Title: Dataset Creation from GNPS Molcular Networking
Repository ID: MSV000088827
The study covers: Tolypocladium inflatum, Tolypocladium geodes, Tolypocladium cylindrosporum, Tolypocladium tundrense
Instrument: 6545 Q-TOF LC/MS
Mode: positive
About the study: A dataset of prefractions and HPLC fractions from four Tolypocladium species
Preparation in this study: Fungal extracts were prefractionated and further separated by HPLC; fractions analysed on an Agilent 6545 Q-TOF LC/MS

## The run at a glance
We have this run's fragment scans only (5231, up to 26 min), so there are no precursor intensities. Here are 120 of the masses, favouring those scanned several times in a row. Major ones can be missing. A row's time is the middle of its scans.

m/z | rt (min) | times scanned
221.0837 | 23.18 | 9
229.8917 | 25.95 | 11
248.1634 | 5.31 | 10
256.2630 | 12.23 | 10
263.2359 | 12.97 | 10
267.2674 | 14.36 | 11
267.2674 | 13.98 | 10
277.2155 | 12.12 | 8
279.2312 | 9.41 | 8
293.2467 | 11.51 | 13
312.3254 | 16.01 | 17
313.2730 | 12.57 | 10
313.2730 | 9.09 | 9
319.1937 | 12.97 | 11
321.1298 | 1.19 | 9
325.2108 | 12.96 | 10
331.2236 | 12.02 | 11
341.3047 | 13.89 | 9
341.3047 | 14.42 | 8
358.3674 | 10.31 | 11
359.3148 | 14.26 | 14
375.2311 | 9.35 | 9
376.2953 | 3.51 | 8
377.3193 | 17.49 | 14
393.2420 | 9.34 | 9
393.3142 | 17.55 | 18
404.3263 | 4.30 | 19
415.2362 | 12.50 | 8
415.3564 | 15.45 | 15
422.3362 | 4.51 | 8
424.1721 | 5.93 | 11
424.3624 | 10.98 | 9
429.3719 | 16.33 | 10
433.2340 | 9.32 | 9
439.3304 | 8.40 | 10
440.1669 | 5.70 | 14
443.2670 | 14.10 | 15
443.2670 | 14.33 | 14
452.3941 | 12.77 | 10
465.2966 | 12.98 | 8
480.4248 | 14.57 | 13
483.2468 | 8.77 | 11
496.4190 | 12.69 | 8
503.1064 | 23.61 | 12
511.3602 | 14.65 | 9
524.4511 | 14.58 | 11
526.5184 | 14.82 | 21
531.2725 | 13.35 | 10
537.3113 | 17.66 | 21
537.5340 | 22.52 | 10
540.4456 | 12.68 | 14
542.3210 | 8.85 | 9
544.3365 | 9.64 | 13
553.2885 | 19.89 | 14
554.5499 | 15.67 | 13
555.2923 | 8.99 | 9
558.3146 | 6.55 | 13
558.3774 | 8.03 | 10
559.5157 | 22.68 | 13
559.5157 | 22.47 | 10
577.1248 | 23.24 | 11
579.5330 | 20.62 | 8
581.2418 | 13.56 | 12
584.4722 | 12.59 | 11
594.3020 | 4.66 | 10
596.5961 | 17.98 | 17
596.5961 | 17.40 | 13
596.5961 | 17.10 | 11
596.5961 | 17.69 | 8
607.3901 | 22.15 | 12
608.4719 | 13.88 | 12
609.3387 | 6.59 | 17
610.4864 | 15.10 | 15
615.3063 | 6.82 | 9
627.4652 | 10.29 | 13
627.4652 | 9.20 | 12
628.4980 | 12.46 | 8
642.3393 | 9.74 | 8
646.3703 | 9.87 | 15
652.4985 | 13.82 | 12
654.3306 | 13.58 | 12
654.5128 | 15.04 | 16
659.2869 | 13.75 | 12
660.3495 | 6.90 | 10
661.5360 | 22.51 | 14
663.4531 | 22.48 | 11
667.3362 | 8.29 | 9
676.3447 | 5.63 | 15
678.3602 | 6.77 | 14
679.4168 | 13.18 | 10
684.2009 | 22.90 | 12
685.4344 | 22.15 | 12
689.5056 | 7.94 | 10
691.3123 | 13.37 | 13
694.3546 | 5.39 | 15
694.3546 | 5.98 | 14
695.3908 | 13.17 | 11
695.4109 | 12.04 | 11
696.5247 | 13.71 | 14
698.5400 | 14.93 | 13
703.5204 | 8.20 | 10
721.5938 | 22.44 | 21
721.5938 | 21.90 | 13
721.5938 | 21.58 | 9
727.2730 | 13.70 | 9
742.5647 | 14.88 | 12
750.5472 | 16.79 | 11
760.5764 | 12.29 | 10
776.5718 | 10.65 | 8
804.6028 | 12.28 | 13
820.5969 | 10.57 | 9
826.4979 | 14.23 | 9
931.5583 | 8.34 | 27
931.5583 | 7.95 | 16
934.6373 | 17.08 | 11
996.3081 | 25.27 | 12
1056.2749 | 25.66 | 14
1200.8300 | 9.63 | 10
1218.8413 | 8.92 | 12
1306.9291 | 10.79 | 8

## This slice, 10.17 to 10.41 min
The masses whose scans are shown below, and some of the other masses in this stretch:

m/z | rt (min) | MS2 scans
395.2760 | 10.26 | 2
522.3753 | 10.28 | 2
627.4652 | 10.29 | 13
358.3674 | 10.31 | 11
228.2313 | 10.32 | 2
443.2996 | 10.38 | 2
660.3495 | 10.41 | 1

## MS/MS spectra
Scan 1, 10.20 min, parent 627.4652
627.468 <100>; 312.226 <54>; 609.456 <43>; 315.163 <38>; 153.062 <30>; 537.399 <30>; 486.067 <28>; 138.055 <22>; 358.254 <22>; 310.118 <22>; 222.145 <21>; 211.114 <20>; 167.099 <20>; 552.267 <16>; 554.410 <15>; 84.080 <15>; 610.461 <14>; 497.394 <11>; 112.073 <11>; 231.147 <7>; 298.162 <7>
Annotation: Mass differences fit H2O to 609.456. By mass alone: 84.080 C5H10N+. Possible markers: 84.080 (lysine or pipecolate immonium).

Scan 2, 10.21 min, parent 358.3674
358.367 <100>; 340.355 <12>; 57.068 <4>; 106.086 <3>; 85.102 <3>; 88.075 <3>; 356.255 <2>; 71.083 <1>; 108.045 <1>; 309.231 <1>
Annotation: Ion formula C22H48NO2+; adduct and structure open. Confidence 1.00.

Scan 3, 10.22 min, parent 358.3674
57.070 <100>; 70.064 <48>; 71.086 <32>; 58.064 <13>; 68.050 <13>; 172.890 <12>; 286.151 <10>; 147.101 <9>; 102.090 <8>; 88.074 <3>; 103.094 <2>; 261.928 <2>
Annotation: Tentatively Stearyldiethanolamine, CCCCCCCCCCCCCCCCCCN(CCO)CCO or a related isomer (C22H47NO2, [M+H]+). A better scan would help confirm this. Confidence 0.51.

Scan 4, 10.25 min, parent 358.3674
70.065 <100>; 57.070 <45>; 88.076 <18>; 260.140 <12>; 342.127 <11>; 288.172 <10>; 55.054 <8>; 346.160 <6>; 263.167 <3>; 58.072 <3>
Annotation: Tentatively Stearyldiethanolamine, CCCCCCCCCCCCCCCCCCN(CCO)CCO or a related isomer (C22H47NO2, [M+H]+). Confidence 0.53. Class: Organonitrogen compounds.

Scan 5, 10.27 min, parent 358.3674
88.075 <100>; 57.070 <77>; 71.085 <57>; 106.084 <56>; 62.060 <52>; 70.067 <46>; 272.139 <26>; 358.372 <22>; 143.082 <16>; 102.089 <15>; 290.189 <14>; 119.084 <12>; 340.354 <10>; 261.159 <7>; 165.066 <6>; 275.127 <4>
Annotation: Ion formula C22H48NO2+; adduct and structure open. A better scan would help confirm this. Confidence 0.93.
Structure candidates, most likely first: Stearyldiethanolamine, CCCCCCCCCCCCCCCCCCN(CCO)CCO as [M+H]+ 14% | Butyl stearate, CCCCCCCCCCCCCCCCCC(=O)OCCCC as [M+NH4]+ 12% | behenic-acid, CCCCCCCCCCCCCCCCCCCCCC(=O)O as [M+NH4]+ 9% | none of these 65%

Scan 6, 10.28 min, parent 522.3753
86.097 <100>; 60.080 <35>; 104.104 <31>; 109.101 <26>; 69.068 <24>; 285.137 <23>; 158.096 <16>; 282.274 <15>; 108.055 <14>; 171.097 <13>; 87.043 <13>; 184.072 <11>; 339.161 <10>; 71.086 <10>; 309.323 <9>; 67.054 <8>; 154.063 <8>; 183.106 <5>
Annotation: Tentative composition C28H53NNaO6+. This ion alone may not settle the call. Confidence 0.70.

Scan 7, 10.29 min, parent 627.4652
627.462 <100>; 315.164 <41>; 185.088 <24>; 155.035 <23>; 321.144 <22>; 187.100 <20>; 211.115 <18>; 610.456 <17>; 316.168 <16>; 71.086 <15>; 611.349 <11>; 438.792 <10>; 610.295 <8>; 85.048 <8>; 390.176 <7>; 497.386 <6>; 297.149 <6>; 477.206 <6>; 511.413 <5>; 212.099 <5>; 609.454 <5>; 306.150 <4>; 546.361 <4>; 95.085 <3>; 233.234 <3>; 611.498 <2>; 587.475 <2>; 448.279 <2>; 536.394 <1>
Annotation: Mass differences fit H2O to 609.454. By mass alone: 95.085 C7H11+, 71.086 C5H11+.

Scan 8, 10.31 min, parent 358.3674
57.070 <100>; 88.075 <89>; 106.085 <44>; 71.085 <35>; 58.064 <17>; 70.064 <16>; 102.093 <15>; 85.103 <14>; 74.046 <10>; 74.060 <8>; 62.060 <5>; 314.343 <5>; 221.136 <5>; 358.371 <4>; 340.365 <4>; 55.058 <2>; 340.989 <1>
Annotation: Ion formula C22H48NO2+; adduct and structure open. A better scan would help confirm this. Confidence 0.93.
Structure candidates, most likely first: Stearyldiethanolamine, CCCCCCCCCCCCCCCCCCN(CCO)CCO as [M+H]+ 14% | Butyl stearate, CCCCCCCCCCCCCCCCCC(=O)OCCCC as [M+NH4]+ 12% | behenic-acid, CCCCCCCCCCCCCCCCCCCCCC(=O)O as [M+NH4]+ 9% | none of these 65%

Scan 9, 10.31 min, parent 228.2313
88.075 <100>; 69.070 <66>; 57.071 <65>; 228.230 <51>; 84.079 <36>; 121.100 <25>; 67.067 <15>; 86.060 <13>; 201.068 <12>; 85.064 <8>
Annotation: By mass alone: 88.075 C4H10NO+, 86.060 C4H8NO+, 69.070 C5H9+, 57.071 C4H9+. Formula candidates: C14H30NO+, score 0.64. The first would be C14H29NO as [M+H]+.

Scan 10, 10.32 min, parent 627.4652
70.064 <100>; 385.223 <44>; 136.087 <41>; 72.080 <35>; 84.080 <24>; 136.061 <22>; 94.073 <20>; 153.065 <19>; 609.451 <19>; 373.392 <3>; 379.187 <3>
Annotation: By mass alone: 84.080 C5H10N+, 72.080 C4H10N+, 70.064 C4H8N+. Possible markers: 84.080 (lysine or pipecolate immonium), 70.064 (proline immonium).

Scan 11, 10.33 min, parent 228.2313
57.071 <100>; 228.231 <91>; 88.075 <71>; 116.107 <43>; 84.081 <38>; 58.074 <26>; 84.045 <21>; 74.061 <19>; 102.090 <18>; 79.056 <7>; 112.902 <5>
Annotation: Tentatively Tetradecanamide, CCCCCCCCCCCCCC(N)=O or a related isomer (C14H29NO, [M+H]+). Confidence 0.61.

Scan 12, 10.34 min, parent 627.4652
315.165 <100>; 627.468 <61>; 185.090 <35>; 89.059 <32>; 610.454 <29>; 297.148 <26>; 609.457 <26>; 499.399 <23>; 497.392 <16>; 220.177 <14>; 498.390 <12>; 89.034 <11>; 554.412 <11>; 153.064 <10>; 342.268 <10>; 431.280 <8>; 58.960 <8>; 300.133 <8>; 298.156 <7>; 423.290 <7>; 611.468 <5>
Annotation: Mass differences fit H2O to 609.457. By mass alone: 89.059 C4H9O2+. Possible markers: 89.059 (polyethylene glycol unit).

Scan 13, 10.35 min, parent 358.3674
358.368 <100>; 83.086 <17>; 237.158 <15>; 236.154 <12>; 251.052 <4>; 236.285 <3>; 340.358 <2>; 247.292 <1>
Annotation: Mass differences fit H2O to 340.358. Assigned product ions: 340.358 C22H46NO+, 83.086 C6H11+. Tentative composition C22H48NO2+.

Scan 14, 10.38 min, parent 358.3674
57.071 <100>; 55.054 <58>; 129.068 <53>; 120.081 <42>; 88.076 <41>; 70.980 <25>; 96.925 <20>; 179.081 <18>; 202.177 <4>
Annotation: Ion formula C22H48NO2+; adduct and structure open. Confidence 0.94.

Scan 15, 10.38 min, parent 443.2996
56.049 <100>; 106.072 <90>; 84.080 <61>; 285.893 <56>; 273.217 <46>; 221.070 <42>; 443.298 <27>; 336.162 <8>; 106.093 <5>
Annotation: By mass alone: 84.080 C5H10N+, 56.049 C3H6N+. Possible markers: 84.080 (lysine or pipecolate immonium).

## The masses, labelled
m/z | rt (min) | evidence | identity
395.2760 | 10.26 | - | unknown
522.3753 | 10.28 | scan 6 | tentatively C28H53NNaO6+
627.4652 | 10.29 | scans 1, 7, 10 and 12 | unknown
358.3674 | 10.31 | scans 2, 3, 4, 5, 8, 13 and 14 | tentatively Stearyldiethanolamine or an isomer, C22H47NO2 [M+H]+, usually a lab contaminant
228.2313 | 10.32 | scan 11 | tentatively Tetradecanamide or an isomer, C14H29NO [M+H]+, usually a lab contaminant
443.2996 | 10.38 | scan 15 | unknown
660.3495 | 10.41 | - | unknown